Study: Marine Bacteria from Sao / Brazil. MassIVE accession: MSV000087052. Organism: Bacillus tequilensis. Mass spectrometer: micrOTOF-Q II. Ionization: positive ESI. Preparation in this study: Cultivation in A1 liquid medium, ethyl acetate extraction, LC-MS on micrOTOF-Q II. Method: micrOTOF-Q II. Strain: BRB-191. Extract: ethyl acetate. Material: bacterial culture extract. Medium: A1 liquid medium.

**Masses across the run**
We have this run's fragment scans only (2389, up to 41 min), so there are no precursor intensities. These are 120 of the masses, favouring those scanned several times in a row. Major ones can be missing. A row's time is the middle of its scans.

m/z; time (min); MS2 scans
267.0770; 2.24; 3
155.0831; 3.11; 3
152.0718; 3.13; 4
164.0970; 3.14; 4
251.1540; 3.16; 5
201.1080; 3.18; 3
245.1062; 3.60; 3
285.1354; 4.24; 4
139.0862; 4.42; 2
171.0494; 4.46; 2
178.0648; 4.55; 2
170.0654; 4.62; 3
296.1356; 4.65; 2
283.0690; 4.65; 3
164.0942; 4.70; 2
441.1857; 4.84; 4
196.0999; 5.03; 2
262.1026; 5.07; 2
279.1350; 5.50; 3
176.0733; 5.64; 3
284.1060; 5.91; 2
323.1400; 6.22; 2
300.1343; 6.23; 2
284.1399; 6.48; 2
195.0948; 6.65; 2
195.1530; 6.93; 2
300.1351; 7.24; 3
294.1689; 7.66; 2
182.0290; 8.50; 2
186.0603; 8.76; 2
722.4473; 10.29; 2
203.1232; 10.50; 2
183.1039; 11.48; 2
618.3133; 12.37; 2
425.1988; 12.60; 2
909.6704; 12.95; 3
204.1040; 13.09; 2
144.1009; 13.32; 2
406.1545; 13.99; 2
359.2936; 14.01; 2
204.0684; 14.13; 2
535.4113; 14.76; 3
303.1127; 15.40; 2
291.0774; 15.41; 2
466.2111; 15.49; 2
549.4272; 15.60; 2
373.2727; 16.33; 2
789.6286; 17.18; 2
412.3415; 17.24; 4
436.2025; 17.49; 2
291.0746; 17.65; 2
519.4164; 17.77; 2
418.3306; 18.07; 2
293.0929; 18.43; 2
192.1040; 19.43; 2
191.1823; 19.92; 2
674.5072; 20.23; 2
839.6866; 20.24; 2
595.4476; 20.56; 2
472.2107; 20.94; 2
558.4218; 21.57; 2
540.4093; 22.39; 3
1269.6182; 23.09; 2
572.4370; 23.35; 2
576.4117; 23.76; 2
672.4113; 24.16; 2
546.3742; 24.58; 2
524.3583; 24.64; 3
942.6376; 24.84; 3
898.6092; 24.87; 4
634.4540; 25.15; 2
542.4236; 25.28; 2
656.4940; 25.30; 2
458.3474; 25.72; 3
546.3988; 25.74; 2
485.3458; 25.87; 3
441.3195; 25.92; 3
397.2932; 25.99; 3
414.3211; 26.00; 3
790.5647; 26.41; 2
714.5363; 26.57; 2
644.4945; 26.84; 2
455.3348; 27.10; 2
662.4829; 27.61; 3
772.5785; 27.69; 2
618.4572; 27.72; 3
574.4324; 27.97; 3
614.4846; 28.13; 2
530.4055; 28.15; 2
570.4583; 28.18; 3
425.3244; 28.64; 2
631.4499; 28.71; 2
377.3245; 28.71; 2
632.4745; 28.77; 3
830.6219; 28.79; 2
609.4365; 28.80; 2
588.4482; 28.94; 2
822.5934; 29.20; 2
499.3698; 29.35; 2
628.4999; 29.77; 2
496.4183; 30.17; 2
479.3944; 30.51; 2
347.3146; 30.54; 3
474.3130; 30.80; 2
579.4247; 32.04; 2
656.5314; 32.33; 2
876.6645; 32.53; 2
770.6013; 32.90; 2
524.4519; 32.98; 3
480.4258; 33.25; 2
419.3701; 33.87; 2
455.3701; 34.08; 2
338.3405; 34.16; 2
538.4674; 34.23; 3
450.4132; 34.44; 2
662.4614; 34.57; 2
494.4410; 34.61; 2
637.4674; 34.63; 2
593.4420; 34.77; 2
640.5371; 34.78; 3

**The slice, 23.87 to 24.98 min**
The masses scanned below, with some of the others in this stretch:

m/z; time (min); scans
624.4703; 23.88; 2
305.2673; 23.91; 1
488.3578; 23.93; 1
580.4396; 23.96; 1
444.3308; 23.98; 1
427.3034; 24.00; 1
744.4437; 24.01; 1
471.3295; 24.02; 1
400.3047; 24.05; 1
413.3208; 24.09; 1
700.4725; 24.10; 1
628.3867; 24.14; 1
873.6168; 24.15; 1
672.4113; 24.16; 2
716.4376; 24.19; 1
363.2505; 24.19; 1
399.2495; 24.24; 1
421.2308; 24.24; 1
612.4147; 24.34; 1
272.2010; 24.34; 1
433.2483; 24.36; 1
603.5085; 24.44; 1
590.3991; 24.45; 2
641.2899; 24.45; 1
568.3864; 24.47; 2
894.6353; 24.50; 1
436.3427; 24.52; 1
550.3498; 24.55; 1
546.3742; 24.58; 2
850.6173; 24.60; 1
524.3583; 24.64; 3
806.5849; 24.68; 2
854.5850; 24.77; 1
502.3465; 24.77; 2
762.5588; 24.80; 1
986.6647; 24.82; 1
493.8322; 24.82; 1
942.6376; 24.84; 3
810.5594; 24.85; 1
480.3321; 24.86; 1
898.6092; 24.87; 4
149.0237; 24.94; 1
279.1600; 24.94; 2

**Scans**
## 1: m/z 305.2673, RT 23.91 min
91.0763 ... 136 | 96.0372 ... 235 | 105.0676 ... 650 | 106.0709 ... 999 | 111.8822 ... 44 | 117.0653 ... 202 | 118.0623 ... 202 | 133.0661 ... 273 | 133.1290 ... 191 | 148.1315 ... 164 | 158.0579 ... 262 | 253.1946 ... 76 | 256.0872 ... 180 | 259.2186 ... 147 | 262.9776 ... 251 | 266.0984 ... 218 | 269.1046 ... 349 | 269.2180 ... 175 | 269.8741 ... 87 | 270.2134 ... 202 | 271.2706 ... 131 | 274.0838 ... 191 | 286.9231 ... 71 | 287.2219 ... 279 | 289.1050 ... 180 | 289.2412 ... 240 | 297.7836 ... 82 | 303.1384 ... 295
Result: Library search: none. Formula: undetermined. Small ions: 91.0763 C4H11O2+.

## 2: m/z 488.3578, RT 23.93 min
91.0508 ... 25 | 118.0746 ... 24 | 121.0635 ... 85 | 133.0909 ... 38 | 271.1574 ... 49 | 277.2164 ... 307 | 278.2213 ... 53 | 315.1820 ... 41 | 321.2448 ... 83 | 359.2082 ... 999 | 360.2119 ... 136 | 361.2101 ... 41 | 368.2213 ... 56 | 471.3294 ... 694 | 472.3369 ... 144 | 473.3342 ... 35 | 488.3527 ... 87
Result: [M+NH4]+ of C26H46O7, probably CC(C)(C)CC(C)(C)c1ccc(OCCOCCOCCOCCOCCOCCO)cc1.
Assigned peaks:
- 121.0635 C8H9O+
- 315.1820 C16H27O6+
- 359.2082 C18H31O7+
- 471.3294 C26H47O7+ (NH3 lost)
- 488.3527 precursor
Chance of each structure for C26H46O7 [M+NH4]+:
- CC(C)(C)CC(C)(C)c1ccc(OCCOCCOCCOCCOCCOCCO)cc1 (72%)
- something else (28%)

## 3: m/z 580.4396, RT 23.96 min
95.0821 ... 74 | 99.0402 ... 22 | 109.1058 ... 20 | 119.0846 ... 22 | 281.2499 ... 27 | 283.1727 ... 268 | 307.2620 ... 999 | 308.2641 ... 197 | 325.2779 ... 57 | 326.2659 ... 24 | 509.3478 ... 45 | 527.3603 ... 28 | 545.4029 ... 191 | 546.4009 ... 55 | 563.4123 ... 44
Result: Ion C30H62NO9+, likely [M+NH4]+ of C30H58O9; structure open.
Assigned peaks:
- 283.1727 C12H27O7+
- 307.2620 C20H35O2+
- 545.4029 C30H57O8+ (H2O + NH3 lost)
- 546.4009 C29H56NO8+
- 563.4123 C30H59O9+ (NH3 lost)
Chance of each structure for C30H58O9 [M+NH4]+:
- CCCCCCC(O)CC=CCCCCCCCC(=O)OCCOCCOCCOCCOCCOCCO (in silico) (14%)
- something else (86%)

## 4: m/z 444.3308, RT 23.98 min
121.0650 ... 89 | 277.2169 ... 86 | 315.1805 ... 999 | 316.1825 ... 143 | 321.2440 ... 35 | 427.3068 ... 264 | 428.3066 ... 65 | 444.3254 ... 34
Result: [M+NH4]+ of C24H42O6, probably CC(C)(C)CC(C)(C)c1ccc(OCCOCCOCCOCCOCCO)cc1.
Assigned peaks:
- 121.0650 C8H9O+
- 315.1805 C16H27O6+
- 427.3068 C24H43O6+ (NH3 lost)
- 444.3254 precursor
Chance of each structure for C24H42O6 [M+NH4]+:
- CC(C)(C)CC(C)(C)c1ccc(OCCOCCOCCOCCOCCO)cc1 (74%)
- something else (26%)

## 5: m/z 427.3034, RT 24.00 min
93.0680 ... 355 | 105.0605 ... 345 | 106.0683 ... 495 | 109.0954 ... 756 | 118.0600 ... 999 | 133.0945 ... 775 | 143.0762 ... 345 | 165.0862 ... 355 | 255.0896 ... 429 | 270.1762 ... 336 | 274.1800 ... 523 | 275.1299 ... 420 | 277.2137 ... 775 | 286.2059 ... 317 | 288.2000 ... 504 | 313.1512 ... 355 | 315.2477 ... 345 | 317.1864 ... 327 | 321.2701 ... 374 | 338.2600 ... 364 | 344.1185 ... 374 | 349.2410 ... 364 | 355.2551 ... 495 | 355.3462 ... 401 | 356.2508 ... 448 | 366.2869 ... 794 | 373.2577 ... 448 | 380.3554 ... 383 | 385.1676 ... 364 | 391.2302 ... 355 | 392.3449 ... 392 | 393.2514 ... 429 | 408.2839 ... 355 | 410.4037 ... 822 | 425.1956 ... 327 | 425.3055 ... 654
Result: Elutes with scan 4, and the two masses fit one molecule, C24H42O6, as [M+NH4]+ there and [M+H]+ here. So this ion is probably C24H43O6+.

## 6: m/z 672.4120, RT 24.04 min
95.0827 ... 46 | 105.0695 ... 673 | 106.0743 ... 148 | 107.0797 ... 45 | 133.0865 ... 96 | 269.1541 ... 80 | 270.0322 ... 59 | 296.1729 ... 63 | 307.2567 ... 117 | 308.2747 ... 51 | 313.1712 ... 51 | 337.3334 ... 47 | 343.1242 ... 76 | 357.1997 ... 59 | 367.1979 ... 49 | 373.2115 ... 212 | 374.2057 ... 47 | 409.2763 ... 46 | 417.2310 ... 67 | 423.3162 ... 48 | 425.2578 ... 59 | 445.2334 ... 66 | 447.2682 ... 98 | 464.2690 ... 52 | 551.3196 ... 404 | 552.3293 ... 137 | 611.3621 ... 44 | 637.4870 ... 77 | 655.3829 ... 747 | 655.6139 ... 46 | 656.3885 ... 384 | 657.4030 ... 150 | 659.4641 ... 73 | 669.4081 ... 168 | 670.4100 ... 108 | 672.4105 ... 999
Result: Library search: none. Formula: undetermined. Neutral losses: NH3 to 655.3829.

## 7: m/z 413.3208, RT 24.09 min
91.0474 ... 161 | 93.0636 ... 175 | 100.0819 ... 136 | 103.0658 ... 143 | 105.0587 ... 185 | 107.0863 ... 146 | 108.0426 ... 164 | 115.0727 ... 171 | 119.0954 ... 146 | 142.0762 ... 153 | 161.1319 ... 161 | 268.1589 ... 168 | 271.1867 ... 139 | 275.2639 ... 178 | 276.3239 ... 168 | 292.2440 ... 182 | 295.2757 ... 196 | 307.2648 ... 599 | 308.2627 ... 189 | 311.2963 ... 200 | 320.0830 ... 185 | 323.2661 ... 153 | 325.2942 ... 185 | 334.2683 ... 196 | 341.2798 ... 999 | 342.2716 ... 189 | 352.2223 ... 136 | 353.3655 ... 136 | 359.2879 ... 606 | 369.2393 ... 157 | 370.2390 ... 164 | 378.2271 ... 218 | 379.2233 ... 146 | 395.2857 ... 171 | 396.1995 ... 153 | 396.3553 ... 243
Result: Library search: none. Formula: undetermined. Neutral losses: 3 H2O to 359.2879. Small ions: 107.0863 C8H11+.

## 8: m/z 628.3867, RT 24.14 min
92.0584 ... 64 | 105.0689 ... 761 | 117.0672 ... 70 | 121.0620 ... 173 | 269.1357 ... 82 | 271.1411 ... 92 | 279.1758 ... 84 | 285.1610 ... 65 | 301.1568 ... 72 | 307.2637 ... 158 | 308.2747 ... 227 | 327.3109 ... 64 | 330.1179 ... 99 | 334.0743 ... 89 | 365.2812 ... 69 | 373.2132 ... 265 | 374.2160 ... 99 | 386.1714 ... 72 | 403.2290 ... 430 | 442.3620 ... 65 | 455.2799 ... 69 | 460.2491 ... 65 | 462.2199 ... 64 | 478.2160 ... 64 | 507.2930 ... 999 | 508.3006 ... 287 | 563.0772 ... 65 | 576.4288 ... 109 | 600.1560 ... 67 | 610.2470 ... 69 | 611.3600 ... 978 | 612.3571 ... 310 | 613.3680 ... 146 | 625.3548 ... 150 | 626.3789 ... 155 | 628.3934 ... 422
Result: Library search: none. Formula: undetermined. Neutral losses: NH3 to 611.3600.

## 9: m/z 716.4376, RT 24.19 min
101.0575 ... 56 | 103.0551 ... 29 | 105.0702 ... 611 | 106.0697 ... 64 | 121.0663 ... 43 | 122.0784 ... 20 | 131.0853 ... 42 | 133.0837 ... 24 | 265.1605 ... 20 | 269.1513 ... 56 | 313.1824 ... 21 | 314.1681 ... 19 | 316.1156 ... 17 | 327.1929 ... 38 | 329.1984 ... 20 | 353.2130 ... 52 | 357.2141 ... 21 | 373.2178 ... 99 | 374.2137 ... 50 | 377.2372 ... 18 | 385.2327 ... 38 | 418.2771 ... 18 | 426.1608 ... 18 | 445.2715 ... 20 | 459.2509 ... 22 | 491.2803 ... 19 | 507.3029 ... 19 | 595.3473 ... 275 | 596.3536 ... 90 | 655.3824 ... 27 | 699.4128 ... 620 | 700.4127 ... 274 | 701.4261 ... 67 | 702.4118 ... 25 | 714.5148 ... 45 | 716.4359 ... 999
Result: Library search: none. Tentative formulas, best first: C40H62NO10+ 0.46. Neutral losses: NH3 to 699.4128. Small ions: 131.0853 C10H11+.

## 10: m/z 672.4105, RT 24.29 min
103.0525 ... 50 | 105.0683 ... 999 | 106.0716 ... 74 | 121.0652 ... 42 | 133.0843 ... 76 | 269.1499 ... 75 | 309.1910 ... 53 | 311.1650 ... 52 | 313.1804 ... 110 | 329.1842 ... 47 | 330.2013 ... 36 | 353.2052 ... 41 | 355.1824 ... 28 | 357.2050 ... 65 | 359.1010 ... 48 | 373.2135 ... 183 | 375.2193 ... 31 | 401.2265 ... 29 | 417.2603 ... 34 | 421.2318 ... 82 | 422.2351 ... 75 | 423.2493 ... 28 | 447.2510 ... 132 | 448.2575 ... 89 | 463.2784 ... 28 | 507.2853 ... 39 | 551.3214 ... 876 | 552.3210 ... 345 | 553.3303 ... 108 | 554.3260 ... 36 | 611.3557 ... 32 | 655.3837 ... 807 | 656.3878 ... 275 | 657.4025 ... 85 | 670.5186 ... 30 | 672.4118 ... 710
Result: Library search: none. Formula: undetermined. Neutral losses: NH3 to 655.3837.

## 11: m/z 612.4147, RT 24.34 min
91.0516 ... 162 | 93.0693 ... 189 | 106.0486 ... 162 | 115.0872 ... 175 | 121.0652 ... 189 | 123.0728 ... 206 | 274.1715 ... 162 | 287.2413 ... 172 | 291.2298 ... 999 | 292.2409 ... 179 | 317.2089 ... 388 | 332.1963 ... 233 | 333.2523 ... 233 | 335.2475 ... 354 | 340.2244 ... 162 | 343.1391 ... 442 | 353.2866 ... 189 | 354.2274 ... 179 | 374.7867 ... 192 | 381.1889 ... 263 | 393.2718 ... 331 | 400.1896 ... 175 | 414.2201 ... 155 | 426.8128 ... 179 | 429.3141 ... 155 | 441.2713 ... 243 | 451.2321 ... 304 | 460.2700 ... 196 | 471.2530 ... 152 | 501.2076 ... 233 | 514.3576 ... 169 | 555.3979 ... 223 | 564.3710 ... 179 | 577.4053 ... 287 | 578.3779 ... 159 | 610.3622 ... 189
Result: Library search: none. Formula: undetermined. Small ions: 115.0872 C5H11N2O+, 106.0486 C3H8NO3+.

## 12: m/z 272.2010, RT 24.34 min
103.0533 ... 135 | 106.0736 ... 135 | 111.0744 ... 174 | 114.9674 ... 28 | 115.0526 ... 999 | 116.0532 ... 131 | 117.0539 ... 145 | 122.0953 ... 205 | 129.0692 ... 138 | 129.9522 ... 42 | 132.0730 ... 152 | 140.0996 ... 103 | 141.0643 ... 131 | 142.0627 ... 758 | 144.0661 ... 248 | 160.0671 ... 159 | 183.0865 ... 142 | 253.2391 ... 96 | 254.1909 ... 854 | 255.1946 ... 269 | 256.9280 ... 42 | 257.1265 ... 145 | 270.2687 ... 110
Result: Ion C18H26NO+, likely [M+H]+ of C18H25NO; structure open.
Assigned peaks:
- 103.0533 C8H7+
- 115.0526 C9H7+
- 122.0953 C8H12N+
- 129.0692 C10H9+
- 142.0627 C10H8N+
- 254.1909 C18H24N+ (H2O lost)

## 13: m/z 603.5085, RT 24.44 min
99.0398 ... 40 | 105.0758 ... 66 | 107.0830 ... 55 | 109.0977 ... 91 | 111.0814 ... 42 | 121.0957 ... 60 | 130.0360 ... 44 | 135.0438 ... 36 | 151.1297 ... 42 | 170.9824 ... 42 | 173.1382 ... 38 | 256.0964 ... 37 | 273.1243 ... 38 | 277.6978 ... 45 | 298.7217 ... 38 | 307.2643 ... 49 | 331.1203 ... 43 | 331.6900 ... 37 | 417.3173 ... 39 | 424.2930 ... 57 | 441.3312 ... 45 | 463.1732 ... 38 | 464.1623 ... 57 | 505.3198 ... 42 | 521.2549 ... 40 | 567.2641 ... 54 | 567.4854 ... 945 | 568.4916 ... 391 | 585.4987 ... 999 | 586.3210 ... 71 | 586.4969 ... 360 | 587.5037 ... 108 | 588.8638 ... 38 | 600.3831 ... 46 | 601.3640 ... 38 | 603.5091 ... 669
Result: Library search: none. Formula: undetermined. Neutral losses: H2O to 585.4987, 2 H2O to 567.4854.

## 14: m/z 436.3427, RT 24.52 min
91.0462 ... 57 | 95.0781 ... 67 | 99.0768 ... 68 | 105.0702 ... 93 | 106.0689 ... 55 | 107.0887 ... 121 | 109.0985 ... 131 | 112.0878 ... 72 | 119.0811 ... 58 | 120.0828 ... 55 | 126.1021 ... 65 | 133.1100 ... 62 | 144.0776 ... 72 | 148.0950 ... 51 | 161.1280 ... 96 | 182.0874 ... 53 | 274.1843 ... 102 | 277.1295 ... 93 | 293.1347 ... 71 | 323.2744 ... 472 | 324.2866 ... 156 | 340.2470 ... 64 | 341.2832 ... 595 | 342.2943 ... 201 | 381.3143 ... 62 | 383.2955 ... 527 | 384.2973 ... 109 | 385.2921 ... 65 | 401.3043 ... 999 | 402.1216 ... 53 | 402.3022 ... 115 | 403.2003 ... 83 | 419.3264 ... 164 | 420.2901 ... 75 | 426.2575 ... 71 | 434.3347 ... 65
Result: Ion formula probably C26H46NO4+.
Assigned peaks:
- 105.0702 C8H9+
- 323.2744 C24H35+
- 324.2866 C20H38NO2+
- 340.2470 C19H34NO4+ (C7H12 lost)
- 341.2832 C24H37O+
- 383.2955 C26H39O2+ (2 H2O + NH3 lost)
- 401.3043 C26H41O3+ (H2O + NH3 lost)
- 402.3022 C25H40NO3+

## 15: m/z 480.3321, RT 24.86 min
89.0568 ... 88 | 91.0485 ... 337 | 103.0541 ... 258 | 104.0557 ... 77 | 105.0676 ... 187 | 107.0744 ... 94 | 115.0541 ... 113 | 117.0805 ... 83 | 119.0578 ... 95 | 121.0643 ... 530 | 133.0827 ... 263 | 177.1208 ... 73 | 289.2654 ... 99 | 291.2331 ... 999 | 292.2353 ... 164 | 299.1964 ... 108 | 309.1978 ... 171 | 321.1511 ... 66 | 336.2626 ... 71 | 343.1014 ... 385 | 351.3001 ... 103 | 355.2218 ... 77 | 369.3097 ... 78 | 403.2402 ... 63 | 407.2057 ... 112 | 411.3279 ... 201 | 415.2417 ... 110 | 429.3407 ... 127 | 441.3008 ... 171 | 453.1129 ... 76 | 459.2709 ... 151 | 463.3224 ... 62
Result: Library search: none. Formula: undetermined. Small ions: 115.0541 C9H7+, 103.0541 C8H7+.

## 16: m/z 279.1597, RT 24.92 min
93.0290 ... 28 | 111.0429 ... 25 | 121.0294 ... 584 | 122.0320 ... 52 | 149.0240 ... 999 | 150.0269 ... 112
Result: Level 2: Dibutyl phthalate | C16H22O4 | [M+H]+ | c1cccc(C(=O)OCCCC)c1C(=O)OCCCC Could also be Diisobutyl phthalate (CC(C)COC(=O)c1ccccc1C(=O)OCC(C)C).
Assigned peaks:
- 111.0429 C6H7O2+
- 121.0294 C7H5O2+
- 149.0240 C8H5O3+

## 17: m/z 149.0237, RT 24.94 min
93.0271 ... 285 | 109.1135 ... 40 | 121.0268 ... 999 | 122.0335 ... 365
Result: Ion formula C8H5O3+; adduct and structure open. May be an in-source fragment.
Assigned peaks:
- 121.0268 C7H5O2+ (CO lost)

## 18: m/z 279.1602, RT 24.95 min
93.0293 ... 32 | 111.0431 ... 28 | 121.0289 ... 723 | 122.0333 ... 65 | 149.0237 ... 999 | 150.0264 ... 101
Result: Dibutyl phthalate, C16H22O4, [M+H]+, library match (level 2). SMILES CCCCOC(=O)c1ccccc1C(=O)OCCCC Could also be Diisobutyl phthalate (CC(C)COC(=O)c1ccccc1C(=O)OCC(C)C).
Assigned peaks:
- 111.0431 C6H7O2+
- 121.0289 C7H5O2+
- 149.0237 C8H5O3+

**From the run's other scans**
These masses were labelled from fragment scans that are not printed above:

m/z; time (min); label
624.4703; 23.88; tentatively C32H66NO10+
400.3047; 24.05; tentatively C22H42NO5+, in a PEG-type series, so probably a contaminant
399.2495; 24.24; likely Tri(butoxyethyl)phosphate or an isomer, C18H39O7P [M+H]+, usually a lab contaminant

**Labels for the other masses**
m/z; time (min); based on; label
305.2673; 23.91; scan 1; no label
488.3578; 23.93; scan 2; likely CC(C)(C)CC(C)(C)c1ccc(OCCOCCOCCOCCOCCOCCO)cc1, C26H46O7 [M+NH4]+, usually a lab contaminant
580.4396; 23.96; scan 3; probably C30H58O9 [M+NH4]+
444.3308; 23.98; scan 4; likely CC(C)(C)CC(C)(C)c1ccc(OCCOCCOCCOCCOCCO)cc1, C24H42O6 [M+NH4]+, usually a lab contaminant
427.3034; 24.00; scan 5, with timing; probably [M+H]+ of the molecule that gives 444.3308 (likely CC(C)(C)CC(C)(C)c1ccc(OCCOCCOCCOCCOCCO)cc1), usually a lab contaminant
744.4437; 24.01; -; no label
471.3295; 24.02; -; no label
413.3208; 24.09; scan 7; no label
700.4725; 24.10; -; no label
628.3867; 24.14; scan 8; no label
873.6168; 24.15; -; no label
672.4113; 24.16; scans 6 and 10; no label
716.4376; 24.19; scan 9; no label
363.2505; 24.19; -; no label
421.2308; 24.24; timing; probably [M+Na]+ of the molecule that gives 399.2495 (likely Tri(butoxyethyl)phosphate or an isomer), usually a lab contaminant
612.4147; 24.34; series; probably an ethoxylated polymer, in a series 44.026 Da apart in neutral mass
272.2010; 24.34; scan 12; probably C18H25NO [M+H]+
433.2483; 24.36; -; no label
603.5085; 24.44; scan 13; no label
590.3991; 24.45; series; probably an ethoxylated polymer, in a series 44.026 Da apart in neutral mass
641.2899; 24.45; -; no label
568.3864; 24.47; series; probably an ethoxylated polymer, in a series 44.026 Da apart in neutral mass
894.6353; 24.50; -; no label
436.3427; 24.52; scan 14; tentatively C26H46NO4+
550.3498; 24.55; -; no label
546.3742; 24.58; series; probably an ethoxylated polymer, in a series 44.026 Da apart in neutral mass
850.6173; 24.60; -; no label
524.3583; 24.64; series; probably an ethoxylated polymer, in a series 44.026 Da apart in neutral mass
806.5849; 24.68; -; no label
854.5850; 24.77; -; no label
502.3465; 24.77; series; probably an ethoxylated polymer, in a series 44.026 Da apart in neutral mass
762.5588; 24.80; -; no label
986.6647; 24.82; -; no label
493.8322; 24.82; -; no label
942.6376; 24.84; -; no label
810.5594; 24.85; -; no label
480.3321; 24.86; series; probably an ethoxylated polymer, in a series 44.026 Da apart in neutral mass
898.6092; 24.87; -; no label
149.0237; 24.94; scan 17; C8H5O3+
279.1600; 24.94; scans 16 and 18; putatively Dibutyl phthalate or an isomer, C16H22O4 [M+H]+, usually a lab contaminant

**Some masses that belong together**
- At 23.98 min, 2 masses probably come from one molecule, likely CC(C)(C)CC(C)(C)c1ccc(OCCOCCOCCOCCOCCO)cc1 (C24H42O6), usually a lab contaminant: 444.3308 [M+NH4]+ and 427.3034 [M+H]+.
- At 24.24 min, 2 masses probably come from one molecule, likely Tri(butoxyethyl)phosphate or an isomer (C18H39O7P), usually a lab contaminant: 399.2495 [M+H]+ and 421.2308 [M+Na]+.